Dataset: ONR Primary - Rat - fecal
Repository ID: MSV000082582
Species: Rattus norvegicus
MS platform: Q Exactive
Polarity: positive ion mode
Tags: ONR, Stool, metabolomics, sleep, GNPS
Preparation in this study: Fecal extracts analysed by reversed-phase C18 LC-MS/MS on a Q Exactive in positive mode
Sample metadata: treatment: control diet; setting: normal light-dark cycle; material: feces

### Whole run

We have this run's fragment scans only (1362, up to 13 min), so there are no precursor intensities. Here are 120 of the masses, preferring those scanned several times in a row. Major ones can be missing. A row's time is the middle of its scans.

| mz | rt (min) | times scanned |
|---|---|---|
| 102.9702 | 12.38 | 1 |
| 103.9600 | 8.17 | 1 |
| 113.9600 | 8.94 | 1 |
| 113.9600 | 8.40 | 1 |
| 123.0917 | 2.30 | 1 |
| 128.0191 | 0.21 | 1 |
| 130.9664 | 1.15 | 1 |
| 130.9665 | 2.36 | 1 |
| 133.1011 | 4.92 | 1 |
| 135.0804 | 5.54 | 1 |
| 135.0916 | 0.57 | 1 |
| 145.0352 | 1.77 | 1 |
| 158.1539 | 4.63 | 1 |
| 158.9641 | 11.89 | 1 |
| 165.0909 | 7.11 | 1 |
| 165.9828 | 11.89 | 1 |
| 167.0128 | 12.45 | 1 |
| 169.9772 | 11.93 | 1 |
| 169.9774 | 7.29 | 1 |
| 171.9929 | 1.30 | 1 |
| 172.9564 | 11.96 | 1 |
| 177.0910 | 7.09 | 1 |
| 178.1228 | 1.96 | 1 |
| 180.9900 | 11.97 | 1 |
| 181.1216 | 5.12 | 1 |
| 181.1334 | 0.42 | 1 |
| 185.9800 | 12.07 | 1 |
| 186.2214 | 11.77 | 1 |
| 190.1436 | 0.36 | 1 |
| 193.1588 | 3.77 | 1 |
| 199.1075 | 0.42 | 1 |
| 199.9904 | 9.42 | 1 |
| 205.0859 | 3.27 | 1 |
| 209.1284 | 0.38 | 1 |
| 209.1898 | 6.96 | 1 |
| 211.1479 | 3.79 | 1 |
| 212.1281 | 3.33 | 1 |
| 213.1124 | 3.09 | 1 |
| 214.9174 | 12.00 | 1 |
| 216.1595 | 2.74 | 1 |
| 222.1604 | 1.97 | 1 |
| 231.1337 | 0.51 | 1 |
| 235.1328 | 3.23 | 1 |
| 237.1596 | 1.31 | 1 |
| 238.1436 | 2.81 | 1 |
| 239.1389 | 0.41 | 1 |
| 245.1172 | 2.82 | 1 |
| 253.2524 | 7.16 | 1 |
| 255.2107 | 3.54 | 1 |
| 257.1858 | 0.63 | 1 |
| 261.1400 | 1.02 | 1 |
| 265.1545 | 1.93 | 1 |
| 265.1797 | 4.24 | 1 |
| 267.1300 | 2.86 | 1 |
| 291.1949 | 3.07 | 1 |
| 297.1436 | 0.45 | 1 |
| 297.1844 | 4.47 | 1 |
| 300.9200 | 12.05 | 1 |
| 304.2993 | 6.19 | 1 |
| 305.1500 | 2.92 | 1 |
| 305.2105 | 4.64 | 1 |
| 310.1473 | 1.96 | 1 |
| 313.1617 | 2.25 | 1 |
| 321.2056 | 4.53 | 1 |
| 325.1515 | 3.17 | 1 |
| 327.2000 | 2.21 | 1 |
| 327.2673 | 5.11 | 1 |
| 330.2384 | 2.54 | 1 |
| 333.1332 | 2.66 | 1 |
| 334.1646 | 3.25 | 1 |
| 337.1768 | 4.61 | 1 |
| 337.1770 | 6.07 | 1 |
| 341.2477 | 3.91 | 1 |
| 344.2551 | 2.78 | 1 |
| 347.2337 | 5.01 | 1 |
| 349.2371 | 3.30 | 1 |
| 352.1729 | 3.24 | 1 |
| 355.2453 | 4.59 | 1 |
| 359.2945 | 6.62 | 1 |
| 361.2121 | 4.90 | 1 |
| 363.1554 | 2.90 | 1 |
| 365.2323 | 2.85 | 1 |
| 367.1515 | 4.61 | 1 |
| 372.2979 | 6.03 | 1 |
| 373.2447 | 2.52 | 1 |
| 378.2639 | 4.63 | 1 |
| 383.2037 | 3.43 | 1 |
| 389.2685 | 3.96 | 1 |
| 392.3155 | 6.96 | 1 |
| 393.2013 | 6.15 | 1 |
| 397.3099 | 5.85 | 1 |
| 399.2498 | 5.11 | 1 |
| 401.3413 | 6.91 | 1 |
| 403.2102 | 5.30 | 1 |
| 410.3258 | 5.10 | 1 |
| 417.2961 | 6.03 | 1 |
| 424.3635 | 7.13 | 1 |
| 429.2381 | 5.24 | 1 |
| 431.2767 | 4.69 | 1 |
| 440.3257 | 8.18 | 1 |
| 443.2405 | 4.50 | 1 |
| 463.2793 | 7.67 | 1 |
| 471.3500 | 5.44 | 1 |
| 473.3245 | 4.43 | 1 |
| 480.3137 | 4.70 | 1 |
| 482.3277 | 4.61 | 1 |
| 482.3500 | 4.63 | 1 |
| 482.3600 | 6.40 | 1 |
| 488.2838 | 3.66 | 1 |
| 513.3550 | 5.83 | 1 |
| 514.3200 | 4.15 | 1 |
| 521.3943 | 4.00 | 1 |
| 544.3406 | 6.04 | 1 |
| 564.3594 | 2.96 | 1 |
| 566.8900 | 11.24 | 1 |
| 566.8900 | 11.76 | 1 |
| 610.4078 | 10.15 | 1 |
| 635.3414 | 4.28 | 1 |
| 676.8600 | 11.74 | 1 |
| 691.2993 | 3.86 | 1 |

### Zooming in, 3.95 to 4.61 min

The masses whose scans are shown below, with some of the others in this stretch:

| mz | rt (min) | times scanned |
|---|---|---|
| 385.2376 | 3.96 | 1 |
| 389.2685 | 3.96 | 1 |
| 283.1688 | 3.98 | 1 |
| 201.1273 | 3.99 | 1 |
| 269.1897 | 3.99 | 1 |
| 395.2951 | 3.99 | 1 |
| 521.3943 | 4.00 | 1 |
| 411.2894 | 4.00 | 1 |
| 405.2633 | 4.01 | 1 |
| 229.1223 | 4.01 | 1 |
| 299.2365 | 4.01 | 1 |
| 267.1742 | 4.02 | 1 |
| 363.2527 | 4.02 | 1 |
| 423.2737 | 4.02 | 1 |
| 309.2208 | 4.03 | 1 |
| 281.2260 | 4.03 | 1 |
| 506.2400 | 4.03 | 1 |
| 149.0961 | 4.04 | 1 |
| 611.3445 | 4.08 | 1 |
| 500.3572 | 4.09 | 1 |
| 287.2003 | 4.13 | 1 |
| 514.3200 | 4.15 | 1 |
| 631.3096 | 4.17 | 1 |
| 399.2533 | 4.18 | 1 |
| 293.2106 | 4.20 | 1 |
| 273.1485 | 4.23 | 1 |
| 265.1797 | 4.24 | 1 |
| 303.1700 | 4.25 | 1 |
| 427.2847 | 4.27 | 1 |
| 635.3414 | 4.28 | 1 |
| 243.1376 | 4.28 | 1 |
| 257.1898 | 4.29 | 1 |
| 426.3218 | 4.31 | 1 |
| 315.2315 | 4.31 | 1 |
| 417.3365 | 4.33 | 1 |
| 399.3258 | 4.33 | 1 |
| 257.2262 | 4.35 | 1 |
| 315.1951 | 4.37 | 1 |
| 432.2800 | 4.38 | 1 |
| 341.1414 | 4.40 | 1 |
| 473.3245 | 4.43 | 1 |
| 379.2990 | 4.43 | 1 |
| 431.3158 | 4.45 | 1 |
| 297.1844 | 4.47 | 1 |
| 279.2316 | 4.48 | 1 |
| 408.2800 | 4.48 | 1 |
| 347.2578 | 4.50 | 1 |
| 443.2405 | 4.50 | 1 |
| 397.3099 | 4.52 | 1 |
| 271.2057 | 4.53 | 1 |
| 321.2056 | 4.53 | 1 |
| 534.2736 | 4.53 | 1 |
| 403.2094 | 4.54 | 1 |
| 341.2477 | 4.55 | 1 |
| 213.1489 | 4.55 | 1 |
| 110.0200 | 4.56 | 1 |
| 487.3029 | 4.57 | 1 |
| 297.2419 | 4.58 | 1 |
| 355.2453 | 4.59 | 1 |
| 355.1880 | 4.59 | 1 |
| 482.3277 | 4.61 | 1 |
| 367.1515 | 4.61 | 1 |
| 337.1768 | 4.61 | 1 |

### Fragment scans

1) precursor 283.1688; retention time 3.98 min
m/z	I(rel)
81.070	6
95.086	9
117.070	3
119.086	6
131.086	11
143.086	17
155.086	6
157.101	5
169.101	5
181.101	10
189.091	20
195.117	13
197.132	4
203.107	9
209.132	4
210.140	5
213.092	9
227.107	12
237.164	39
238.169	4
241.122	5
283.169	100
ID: Composition C19H23O2+; not identified further. Possibly formed in the source. Estimated probability 0.90.
Assigned peaks:
- 81.070 = C6H9+
- 95.086 = C7H11+ (C12H12O2 lost)
- 117.070 = C9H9+ (C10H14O2 lost)
- 119.086 = C9H11+ (C10H12O2 lost)
- 131.086 = C10H11+ (C9H12O2 lost)
- 143.086 = C11H11+ (C8H12O2 lost)
- 155.086 = C12H11+ (C7H12O2 lost)
- 157.101 = C12H13+ (C7H10O2 lost)
- 169.101 = C13H13+ (C6H10O2 lost)
- 181.101 = C14H13+ (C5H10O2 lost)
- 189.091 = C12H13O2+ (C7H10 lost)
- 195.117 = C15H15+ (C4H8O2 lost)
- 197.132 = C15H17+ (C4H6O2 lost)
- 203.107 = C13H15O2+ (C6H8 lost)
- 209.132 = C16H17+ (C3H6O2 lost)
- 210.140 = C16H18+•
- 213.092 = C14H13O2+ (C5H10 lost)
- 227.107 = C15H15O2+ (C4H8 lost)
- 237.164 = C18H21+ (CH2O2 lost)
- 241.122 = C16H17O2+ (C3H6 lost)
- 283.169 = precursor

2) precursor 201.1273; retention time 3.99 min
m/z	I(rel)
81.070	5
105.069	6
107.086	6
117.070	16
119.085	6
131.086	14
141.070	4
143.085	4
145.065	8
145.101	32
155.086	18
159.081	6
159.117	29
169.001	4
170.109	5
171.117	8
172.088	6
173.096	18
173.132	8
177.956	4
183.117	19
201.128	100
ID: Composition C14H17O+; not identified further. Estimated probability 1.00.
Assigned peaks:
- 81.070 = C6H9+ (C8H8O lost)
- 105.069 = C8H9+ (C6H8O lost)
- 107.086 = C8H11+ (C6H6O lost)
- 117.070 = C9H9+ (C5H8O lost)
- 119.085 = C9H11+ (C5H6O lost)
- 131.086 = C10H11+ (C4H6O lost)
- 141.070 = C11H9+ (C3H8O lost)
- 143.085 = C11H11+ (C3H6O lost)
- 145.065 = C10H9O+ (C4H8 lost)
- 145.101 = C11H13+ (C3H4O lost)
- 155.086 = C12H11+ (C2H6O lost)
- 159.081 = C11H11O+ (C3H6 lost)
- 159.117 = C12H15+ (C2H2O lost)
- 170.109 = C13H14+•
- 171.117 = C13H15+ (CH2O lost)
- 172.088 = C12H12O+•
- 173.096 = C12H13O+ (C2H4 lost)
- 173.132 = C13H17+ (CO lost)
- 183.117 = C14H15+ (H2O lost)
- 201.128 = precursor

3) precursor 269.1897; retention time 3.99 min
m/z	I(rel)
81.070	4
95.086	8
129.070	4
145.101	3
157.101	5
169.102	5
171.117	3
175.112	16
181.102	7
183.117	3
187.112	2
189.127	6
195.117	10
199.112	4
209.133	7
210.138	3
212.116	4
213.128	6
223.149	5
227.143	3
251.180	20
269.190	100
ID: Composition C19H25O+; not identified further. Estimated probability 1.00.
Assigned peaks:
- 81.070 = C6H9+ (C13H16O lost)
- 95.086 = C7H11+ (C12H14O lost)
- 129.070 = C10H9+ (C9H16O lost)
- 145.101 = C11H13+ (C8H12O lost)
- 157.101 = C12H13+ (C7H12O lost)
- 169.102 = C13H13+ (C6H12O lost)
- 171.117 = C13H15+ (C6H10O lost)
- 175.112 = C12H15O+ (C7H10 lost)
- 181.102 = C14H13+ (C5H12O lost)
- 183.117 = C14H15+ (C5H10O lost)
- 187.112 = C13H15O+ (C6H10 lost)
- 189.127 = C13H17O+ (C6H8 lost)
- 195.117 = C15H15+ (C4H10O lost)
- 199.112 = C14H15O+ (C5H10 lost)
- 209.133 = C16H17+ (C3H8O lost)
- 213.128 = C15H17O+ (C4H8 lost)
- 223.149 = C17H19+ (C2H6O lost)
- 227.143 = C16H19O+ (C3H6 lost)
- 251.180 = C19H23+ (H2O lost)
- 269.190 = precursor

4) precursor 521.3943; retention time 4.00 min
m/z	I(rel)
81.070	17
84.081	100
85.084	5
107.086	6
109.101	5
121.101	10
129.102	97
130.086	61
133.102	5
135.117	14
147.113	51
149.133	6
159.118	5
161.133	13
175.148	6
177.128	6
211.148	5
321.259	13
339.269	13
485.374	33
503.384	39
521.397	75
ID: Likely formula C30H52N2O5 ([M+H]+, ion C30H53N2O5+). Estimated probability 0.98. Likely class: Steroids and steroid derivatives.
Assigned peaks:
- 81.070 = C6H9+
- 84.081 = C5H10N+
- 107.086 = C8H11+
- 109.101 = C8H13+
- 121.101 = C9H13+
- 129.102 = C6H13N2O+
- 130.086 = C6H12NO2+
- 133.102 = C10H13+
- 135.117 = C10H15+
- 147.113 = C6H15N2O2+
- 149.133 = C11H17+
- 159.118 = C12H15+
- 161.133 = C12H17+
- 175.148 = C13H19+
- 177.128 = C12H17O+
- 211.148 = C16H19+
- 485.374 = C30H49N2O3+ (2 H2O lost)
- 503.384 = C30H51N2O4+ (H2O lost)
- 521.397 = precursor

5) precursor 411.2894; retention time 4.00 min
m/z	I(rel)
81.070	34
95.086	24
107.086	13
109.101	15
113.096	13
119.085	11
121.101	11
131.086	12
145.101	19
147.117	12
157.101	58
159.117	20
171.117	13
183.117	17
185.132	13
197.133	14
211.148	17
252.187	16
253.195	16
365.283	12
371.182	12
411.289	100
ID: Composition C27H39O3+; not identified further. Estimated probability 1.00. Likely class: Steroids and steroid derivatives.
Assigned peaks:
- 81.070 = C6H9+
- 95.086 = C7H11+
- 107.086 = C8H11+
- 109.101 = C8H13+
- 113.096 = C7H13O+
- 119.085 = C9H11+
- 121.101 = C9H13+
- 131.086 = C10H11+
- 145.101 = C11H13+
- 147.117 = C11H15+
- 157.101 = C12H13+
- 159.117 = C12H15+
- 171.117 = C13H15+
- 183.117 = C14H15+
- 185.132 = C14H17+
- 197.133 = C15H17+
- 211.148 = C16H19+
- 252.187 = C19H24+•
- 253.195 = C19H25+ (C8H14O3 lost)
- 365.283 = C26H37O+ (CH2O2 lost)
- 411.289 = precursor

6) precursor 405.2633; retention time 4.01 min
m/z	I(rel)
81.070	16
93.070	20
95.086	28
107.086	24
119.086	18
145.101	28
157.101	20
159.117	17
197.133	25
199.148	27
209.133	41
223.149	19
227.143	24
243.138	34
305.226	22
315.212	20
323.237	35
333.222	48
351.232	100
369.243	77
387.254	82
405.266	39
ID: Composition C24H37O5+; not identified further. Estimated probability 1.00.
Assigned peaks:
- 81.070 = C6H9+
- 93.070 = C7H9+
- 95.086 = C7H11+
- 107.086 = C8H11+
- 119.086 = C9H11+
- 145.101 = C11H13+
- 157.101 = C12H13+
- 159.117 = C12H15+
- 197.133 = C15H17+
- 199.148 = C15H19+
- 209.133 = C16H17+
- 227.143 = C16H19O+ (C8H18O4 lost)
- 243.138 = C16H19O2+ (C8H18O3 lost)
- 315.212 = C24H27+
- 323.237 = C23H31O+
- 333.222 = C24H29O+
- 351.232 = C24H31O2+ (3 H2O lost)
- 369.243 = C24H33O3+ (2 H2O lost)
- 387.254 = C24H35O4+ (H2O lost)
- 405.266 = precursor

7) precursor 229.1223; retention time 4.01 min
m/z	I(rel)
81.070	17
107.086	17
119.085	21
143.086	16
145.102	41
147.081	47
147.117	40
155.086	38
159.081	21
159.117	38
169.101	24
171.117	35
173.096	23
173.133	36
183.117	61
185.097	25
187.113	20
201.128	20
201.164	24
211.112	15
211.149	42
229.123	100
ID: Composition C15H17O2+; not identified further. Estimated probability 1.00.
Assigned peaks:
- 81.070 = C6H9+ (C9H8O2 lost)
- 107.086 = C8H11+ (C7H6O2 lost)
- 119.085 = C9H11+ (C6H6O2 lost)
- 143.086 = C11H11+ (C4H6O2 lost)
- 145.102 = C11H13+ (C4H4O2 lost)
- 147.081 = C10H11O+ (C5H6O lost)
- 147.117 = C11H15+ (C4H2O2 lost)
- 155.086 = C12H11+ (C3H6O2 lost)
- 159.081 = C11H11O+ (C4H6O lost)
- 159.117 = C12H15+ (C3H2O2 lost)
- 169.101 = C13H13+ (C2H4O2 lost)
- 171.117 = C13H15+ (C2H2O2 lost)
- 173.096 = C12H13O+ (C3H4O lost)
- 173.133 = C13H17+ (C2O2 lost)
- 183.117 = C14H15+ (CH2O2 lost)
- 185.097 = C13H13O+ (C2H4O lost)
- 187.113 = C13H15O+ (C2H2O lost)
- 201.128 = C14H17O+ (CO lost)
- 211.112 = C15H15O+ (H2O lost)
- 229.123 = precursor

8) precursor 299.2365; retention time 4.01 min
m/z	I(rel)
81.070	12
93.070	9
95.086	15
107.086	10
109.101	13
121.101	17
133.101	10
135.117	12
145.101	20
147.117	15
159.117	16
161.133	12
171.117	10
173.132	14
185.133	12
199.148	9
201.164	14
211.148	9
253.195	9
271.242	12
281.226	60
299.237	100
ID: Composition C21H31O+; not identified further. Estimated probability 1.00. Likely class: Steroids and steroid derivatives.
Assigned peaks:
- 81.070 = C6H9+
- 93.070 = C7H9+
- 95.086 = C7H11+
- 107.086 = C8H11+ (C13H20O lost)
- 109.101 = C8H13+ (C13H18O lost)
- 121.101 = C9H13+ (C12H18O lost)
- 133.101 = C10H13+ (C11H18O lost)
- 135.117 = C10H15+ (C11H16O lost)
- 145.101 = C11H13+ (C10H18O lost)
- 147.117 = C11H15+ (C10H16O lost)
- 159.117 = C12H15+ (C9H16O lost)
- 161.133 = C12H17+ (C9H14O lost)
- 171.117 = C13H15+ (C8H16O lost)
- 173.132 = C13H17+ (C8H14O lost)
- 185.133 = C14H17+ (C7H14O lost)
- 199.148 = C15H19+ (C6H12O lost)
- 201.164 = C15H21+ (C6H10O lost)
- 211.148 = C16H19+ (C5H12O lost)
- 253.195 = C19H25+ (C2H6O lost)
- 271.242 = C20H31+ (CO lost)
- 281.226 = C21H29+ (H2O lost)
- 299.237 = precursor

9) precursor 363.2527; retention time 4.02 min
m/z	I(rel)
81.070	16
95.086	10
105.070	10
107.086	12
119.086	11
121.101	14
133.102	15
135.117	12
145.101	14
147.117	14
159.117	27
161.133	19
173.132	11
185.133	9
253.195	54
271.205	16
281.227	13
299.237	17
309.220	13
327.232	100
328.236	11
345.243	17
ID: Level 3: related to the [M+H-H2O]+ ion of cholic acid, CC(CCC(=O)O)C1CCC2C3C(O)CC4CC(O)CCC4(C)C3CC(O)C12C, with -C2H4 (-28.0313 Da). That gives C22H35O4+. Treat the relationship as a lead only.
Assigned peaks:
- 81.070 = C6H9+
- 95.086 = C7H11+
- 105.070 = C8H9+
- 107.086 = C8H11+
- 119.086 = C9H11+
- 121.101 = C9H13+
- 133.102 = C10H13+
- 135.117 = C10H15+
- 145.101 = C11H13+
- 147.117 = C11H15+
- 159.117 = C12H15+
- 161.133 = C12H17+
- 173.132 = C13H17+ (C9H18O4 lost)
- 185.133 = C14H17+ (C8H18O4 lost)
- 281.227 = C21H29+
- 327.232 = C22H31O2+ (2 H2O lost)
- 345.243 = C22H33O3+ (H2O lost)

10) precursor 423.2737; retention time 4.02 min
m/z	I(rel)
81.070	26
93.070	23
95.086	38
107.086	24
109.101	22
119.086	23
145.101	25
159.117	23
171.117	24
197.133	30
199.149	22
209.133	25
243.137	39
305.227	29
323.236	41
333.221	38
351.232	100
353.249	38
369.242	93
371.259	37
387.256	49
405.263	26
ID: Likely formula C24H38O6 ([M+H]+, ion C24H39O6+). Estimated probability 0.96. Likely class: Steroids and steroid derivatives.
Structure candidates for C24H38O6 [M+H]+, most likely first:
- CC(CCC(=O)O)C1CCC2C3C(=O)C(O)C4CC(O)CCC4(C)C3CC(O)C12C: 0.09
- CC(CCC(=O)O)C1CCC2C3C(O)CC4CC(O)CCC4(C)C3C(=O)C(O)C12C: 0.08
- none of these: 0.83
Assigned peaks:
- 81.070 = C6H9+
- 93.070 = C7H9+
- 95.086 = C7H11+
- 107.086 = C8H11+
- 109.101 = C8H13+
- 119.086 = C9H11+
- 145.101 = C11H13+
- 159.117 = C12H15+
- 171.117 = C13H15+
- 197.133 = C15H17+
- 199.149 = C15H19+
- 209.133 = C16H17+
- 305.227 = C23H29+
- 333.221 = C24H29O+
- 351.232 = C24H31O2+
- 369.242 = C24H33O3+ (3 H2O lost)
- 405.263 = C24H37O5+ (H2O lost)

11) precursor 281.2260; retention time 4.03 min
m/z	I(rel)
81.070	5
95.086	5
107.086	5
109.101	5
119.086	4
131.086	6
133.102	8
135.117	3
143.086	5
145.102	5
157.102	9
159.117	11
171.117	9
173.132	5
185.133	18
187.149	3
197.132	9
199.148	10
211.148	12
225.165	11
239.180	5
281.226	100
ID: Composition C21H29+; not identified further. Estimated probability 1.00.
Assigned peaks:
- 81.070 = C6H9+
- 95.086 = C7H11+ (C14H18 lost)
- 107.086 = C8H11+ (C13H18 lost)
- 109.101 = C8H13+ (C13H16 lost)
- 119.086 = C9H11+ (C12H18 lost)
- 131.086 = C10H11+ (C11H18 lost)
- 133.102 = C10H13+ (C11H16 lost)
- 135.117 = C10H15+ (C11H14 lost)
- 143.086 = C11H11+ (C10H18 lost)
- 145.102 = C11H13+ (C10H16 lost)
- 157.102 = C12H13+ (C9H16 lost)
- 159.117 = C12H15+ (C9H14 lost)
- 171.117 = C13H15+ (C8H14 lost)
- 173.132 = C13H17+ (C8H12 lost)
- 185.133 = C14H17+ (C7H12 lost)
- 187.149 = C14H19+ (C7H10 lost)
- 197.132 = C15H17+ (C6H12 lost)
- 199.148 = C15H19+ (C6H10 lost)
- 211.148 = C16H19+ (C5H10 lost)
- 225.165 = C17H21+ (C4H8 lost)
- 239.180 = C18H23+ (C3H6 lost)
- 281.226 = precursor

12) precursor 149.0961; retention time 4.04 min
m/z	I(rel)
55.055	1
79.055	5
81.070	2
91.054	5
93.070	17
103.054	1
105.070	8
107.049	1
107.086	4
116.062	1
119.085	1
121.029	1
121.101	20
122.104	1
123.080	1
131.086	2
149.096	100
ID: Composition C10H13O+; not identified further. Estimated probability 1.00.
Assigned peaks:
- 79.055 = C6H7+ (C4H6O lost)
- 81.070 = C6H9+ (C4H4O lost)
- 91.054 = C7H7+ (C3H6O lost)
- 93.070 = C7H9+ (C3H4O lost)
- 105.070 = C8H9+ (C2H4O lost)
- 107.086 = C8H11+ (C2H2O lost)
- 119.085 = C9H11+ (CH2O lost)
- 121.101 = C9H13+ (CO lost)
- 123.080 = C8H11O+ (C2H2 lost)
- 131.086 = C10H11+ (H2O lost)
- 149.096 = precursor

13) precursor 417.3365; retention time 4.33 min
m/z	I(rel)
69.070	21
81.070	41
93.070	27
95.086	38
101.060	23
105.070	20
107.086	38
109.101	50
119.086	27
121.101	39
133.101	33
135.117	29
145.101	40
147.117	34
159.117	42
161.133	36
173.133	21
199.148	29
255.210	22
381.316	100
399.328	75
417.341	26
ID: Likely formula C27H48O5 ([M+H-2H2O]+, ion C27H45O3+). Estimated probability 0.88.
Structure candidates for C27H48O5 [M+H-2H2O]+, most likely first:
- CC(CO)CC(O)CC(C)C1CCC2C3C(O)CC4CC(O)CCC4(C)C3CC(O)C12C: 0.06
- Latimerol, CC(CCCC(CO)CO)C1CCC2C3C(O)CC4CC(O)CCC4(C)C3CC(O)C12C: 0.05
- 5beta-Bufol, CC(CCCC(C)(O)CO)C1CCC2C3C(O)CC4CC(O)CCC4(C)C3CC(O)C12C: 0.04
- none of these: 0.85
Assigned peaks:
- 69.070 = C5H9+
- 81.070 = C6H9+
- 93.070 = C7H9+
- 95.086 = C7H11+
- 101.060 = C5H9O2+
- 105.070 = C8H9+
- 107.086 = C8H11+
- 109.101 = C8H13+
- 119.086 = C9H11+
- 121.101 = C9H13+
- 133.101 = C10H13+
- 135.117 = C10H15+
- 145.101 = C11H13+
- 147.117 = C11H15+
- 159.117 = C12H15+
- 161.133 = C12H17+
- 173.133 = C13H17+
- 199.148 = C15H19+
- 255.210 = C19H27+ (C8H18O3 lost)
- 381.316 = C27H41O+ (2 H2O lost)
- 417.341 = precursor

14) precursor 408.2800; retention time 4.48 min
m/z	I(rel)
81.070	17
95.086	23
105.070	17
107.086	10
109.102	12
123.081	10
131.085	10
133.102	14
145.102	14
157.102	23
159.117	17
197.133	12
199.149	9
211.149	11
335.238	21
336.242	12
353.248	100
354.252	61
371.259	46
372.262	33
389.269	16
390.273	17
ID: Low-mass fragments fit 159.117 C12H15+, 157.102 C12H13+, 145.102 C11H13+, 133.102 C10H13+, 131.085 C10H11+, 123.081 C8H11O+, 109.102 C8H13+, 107.086 C8H11+, 105.070 C8H9+, 95.086 C7H11+, 81.070 C6H9+.

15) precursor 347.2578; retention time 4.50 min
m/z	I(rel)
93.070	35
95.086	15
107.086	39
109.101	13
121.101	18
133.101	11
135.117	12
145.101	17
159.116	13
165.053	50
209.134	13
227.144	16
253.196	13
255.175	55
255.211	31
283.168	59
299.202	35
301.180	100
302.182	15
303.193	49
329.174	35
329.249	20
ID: Ion formula probably C22H35O3+.

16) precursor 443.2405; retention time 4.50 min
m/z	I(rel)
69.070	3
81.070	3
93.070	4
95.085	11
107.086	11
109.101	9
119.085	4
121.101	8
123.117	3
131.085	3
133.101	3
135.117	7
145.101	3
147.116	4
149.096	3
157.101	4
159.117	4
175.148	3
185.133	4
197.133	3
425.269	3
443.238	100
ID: Likely formula C24H36O6 ([M+Na]+, ion C24H36NaO6+). This scan alone may not settle the call. Estimated probability 0.87.
Assigned peaks:
- 69.070 = C5H9+
- 81.070 = C6H9+
- 93.070 = C7H9+
- 95.085 = C7H11+
- 107.086 = C8H11+
- 109.101 = C8H13+
- 119.085 = C9H11+
- 121.101 = C9H13+
- 123.117 = C9H15+
- 131.085 = C10H11+
- 133.101 = C10H13+
- 135.117 = C10H15+
- 145.101 = C11H13+
- 147.116 = C11H15+
- 149.096 = C10H13O+
- 157.101 = C12H13+
- 159.117 = C12H15+
- 175.148 = C13H19+
- 185.133 = C14H17+
- 197.133 = C15H17+
- 443.238 = precursor

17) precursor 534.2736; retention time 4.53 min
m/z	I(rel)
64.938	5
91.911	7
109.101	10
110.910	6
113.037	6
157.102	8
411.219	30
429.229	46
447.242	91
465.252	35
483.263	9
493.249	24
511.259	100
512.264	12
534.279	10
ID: Low-mass fragments fit 157.102 C12H13+, 109.101 C8H13+.

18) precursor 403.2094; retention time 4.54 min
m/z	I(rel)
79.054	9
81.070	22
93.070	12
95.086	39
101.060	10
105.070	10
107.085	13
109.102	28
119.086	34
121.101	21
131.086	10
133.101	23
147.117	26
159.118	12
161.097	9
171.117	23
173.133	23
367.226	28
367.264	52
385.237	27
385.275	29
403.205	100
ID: Low-mass fragments fit 173.133 C13H17+, 171.117 C13H15+, 159.118 C12H15+, 147.117 C11H15+, 133.101 C10H13+, 131.086 C10H11+, 121.101 C9H13+, 119.086 C9H11+, 109.102 C8H13+, 107.085 C8H11+, 105.070 C8H9+, 101.060 C5H9O2+, 95.086 C7H11+, 93.070 C7H9+, 81.070 C6H9+, 79.054 C6H7+.

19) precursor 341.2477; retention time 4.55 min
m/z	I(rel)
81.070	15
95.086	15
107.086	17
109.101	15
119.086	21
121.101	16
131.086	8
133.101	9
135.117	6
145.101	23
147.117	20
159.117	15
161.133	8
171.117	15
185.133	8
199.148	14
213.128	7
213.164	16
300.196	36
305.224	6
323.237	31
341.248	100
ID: Composition C23H33O2+; not identified further. Estimated probability 0.96.
Structure candidates for C23H36O4 [M+H-2H2O]+, most likely first:
- Nor-3k, 7a-COOH, CC(CC(=O)O)C1CCC2C3C(O)CC4CC(=O)CCC4(C)C3CCC12C: 0.18
- CC12CCC(O)CC1CCC1C2CC(=O)C2(C)C(CCCC(=O)O)CCC12: 0.11
- CC(CCC(=O)O)C1CCC2C3CCC4CC(O)CCC4(C)C3CC3OC312: 0.10
- none of these: 0.61
Assigned peaks:
- 81.070 = C6H9+
- 95.086 = C7H11+
- 107.086 = C8H11+
- 109.101 = C8H13+
- 119.086 = C9H11+
- 121.101 = C9H13+
- 131.086 = C10H11+
- 133.101 = C10H13+
- 135.117 = C10H15+
- 145.101 = C11H13+ (C12H20O2 lost)
- 147.117 = C11H15+ (C12H18O2 lost)
- 159.117 = C12H15+ (C11H18O2 lost)
- 161.133 = C12H17+ (C11H16O2 lost)
- 171.117 = C13H15+ (C10H18O2 lost)
- 185.133 = C14H17+ (C9H16O2 lost)
- 199.148 = C15H19+ (C8H14O2 lost)
- 213.128 = C15H17O+ (C8H16O lost)
- 213.164 = C16H21+ (C7H12O2 lost)
- 323.237 = C23H31O+ (H2O lost)
- 341.248 = precursor

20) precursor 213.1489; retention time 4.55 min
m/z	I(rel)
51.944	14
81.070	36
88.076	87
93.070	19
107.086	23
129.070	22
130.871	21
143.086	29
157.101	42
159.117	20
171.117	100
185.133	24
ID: Composition C12H21O3+; not identified further. This scan alone may not settle the call.

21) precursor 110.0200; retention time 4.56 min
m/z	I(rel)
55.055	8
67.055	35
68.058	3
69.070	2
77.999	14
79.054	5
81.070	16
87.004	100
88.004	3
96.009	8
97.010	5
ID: Not annotated.

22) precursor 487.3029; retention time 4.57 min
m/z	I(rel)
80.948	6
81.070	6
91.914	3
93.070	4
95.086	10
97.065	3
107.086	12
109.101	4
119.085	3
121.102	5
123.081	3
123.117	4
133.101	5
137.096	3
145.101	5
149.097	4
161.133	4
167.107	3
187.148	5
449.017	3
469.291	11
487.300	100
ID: Candidate ion formulas, none certain: C24H43N2O8+, score 0.12. Low-mass fragments fit 167.107 C10H15O2+, 161.133 C12H17+, 149.097 C10H13O+, 145.101 C11H13+, 137.096 C9H13O+, 133.101 C10H13+, 123.117 C9H15+, 123.081 C8H11O+, 121.102 C9H13+, 119.085 C9H11+, 109.101 C8H13+, 107.086 C8H11+, 97.065 C6H9O+, 95.086 C7H11+, 93.070 C7H9+, 81.070 C6H9+.

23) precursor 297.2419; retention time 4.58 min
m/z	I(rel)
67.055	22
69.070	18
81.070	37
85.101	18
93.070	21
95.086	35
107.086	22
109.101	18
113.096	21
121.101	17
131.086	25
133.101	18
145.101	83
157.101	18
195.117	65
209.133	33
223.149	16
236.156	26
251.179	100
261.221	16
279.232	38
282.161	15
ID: Composition C18H33O3+; not identified further. Estimated probability 0.92.
Assigned peaks:
- 67.055 = C5H7+
- 69.070 = C5H9+
- 81.070 = C6H9+
- 85.101 = C6H13+
- 93.070 = C7H9+
- 95.086 = C7H11+
- 107.086 = C8H11+ (C10H22O3 lost)
- 109.101 = C8H13+ (C10H20O3 lost)
- 113.096 = C7H13O+ (C11H20O2 lost)
- 121.101 = C9H13+ (C9H20O3 lost)
- 131.086 = C10H11+
- 133.101 = C10H13+
- 145.101 = C11H13+
- 157.101 = C12H13+
- 261.221 = C18H29O+ (2 H2O lost)
- 279.232 = C18H31O2+ (H2O lost)

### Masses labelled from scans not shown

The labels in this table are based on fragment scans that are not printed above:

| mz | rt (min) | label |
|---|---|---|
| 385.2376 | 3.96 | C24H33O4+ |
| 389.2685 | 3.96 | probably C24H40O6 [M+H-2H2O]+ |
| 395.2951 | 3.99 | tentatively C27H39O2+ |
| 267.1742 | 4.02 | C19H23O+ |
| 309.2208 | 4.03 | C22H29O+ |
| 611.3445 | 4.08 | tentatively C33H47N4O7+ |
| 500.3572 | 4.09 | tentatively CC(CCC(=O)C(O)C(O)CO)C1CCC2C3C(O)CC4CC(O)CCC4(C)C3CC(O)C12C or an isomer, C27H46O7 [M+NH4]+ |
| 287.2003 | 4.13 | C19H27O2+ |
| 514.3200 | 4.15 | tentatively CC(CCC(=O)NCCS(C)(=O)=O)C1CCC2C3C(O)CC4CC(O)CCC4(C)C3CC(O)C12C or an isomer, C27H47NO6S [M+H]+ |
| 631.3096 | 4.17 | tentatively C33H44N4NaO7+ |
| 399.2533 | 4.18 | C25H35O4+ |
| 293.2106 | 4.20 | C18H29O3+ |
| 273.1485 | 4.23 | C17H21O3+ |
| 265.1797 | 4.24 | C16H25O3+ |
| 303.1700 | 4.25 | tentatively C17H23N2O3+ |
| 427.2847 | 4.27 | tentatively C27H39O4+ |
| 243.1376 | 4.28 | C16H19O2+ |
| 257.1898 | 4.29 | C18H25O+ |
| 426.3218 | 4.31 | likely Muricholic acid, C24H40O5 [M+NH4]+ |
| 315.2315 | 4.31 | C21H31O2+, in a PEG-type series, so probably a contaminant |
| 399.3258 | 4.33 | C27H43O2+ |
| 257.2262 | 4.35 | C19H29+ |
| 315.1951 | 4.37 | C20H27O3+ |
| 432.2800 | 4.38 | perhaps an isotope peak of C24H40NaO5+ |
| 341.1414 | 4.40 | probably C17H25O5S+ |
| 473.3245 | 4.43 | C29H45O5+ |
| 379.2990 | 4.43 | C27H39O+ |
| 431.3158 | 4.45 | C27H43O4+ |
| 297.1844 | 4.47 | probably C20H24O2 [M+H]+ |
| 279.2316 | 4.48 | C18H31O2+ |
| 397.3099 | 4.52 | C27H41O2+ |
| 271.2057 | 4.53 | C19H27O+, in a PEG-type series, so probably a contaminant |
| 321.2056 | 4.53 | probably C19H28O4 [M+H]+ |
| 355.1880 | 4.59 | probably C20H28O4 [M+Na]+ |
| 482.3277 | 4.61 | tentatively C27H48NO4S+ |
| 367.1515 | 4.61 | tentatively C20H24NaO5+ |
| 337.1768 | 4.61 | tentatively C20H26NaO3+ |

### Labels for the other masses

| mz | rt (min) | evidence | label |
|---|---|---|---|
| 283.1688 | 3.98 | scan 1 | C19H23O2+ |
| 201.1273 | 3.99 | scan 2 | C14H17O+ |
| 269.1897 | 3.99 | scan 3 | C19H25O+ |
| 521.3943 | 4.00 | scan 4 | probably C30H52N2O5 [M+H]+ |
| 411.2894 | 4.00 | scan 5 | C27H39O3+ |
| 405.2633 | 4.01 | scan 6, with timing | probably [M+H-H2O]+ of the molecule that gives 423.2737 (C24H38O6) |
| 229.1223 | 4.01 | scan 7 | C15H17O2+ |
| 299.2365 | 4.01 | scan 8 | C21H31O+ |
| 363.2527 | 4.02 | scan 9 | C22H35O4+ |
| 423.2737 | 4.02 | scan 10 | probably C24H38O6 [M+H]+ |
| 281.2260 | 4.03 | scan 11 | C21H29+ |
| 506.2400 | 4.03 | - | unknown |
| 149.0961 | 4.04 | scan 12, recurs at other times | C10H13O+ (perhaps background, or a peak's tail) |
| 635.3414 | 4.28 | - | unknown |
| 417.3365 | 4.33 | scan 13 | probably C27H48O5 [M+H-2H2O]+ |
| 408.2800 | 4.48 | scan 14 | unknown |
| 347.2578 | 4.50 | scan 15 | tentatively C22H35O3+ |
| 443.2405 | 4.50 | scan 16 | probably C24H36O6 [M+Na]+ |
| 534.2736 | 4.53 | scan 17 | unknown |
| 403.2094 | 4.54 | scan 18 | unknown |
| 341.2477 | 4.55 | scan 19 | C23H33O2+ |
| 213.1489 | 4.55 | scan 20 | probably C12H21O3+ |
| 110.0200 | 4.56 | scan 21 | unknown |
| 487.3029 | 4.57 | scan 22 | unknown |
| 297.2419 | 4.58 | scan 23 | C18H33O3+ |
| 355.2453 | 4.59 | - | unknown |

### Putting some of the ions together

- At 4.02 min, 2 masses probably come from one molecule, C24H38O6: 423.2737 [M+H]+ and 405.2633 [M+H-H2O]+.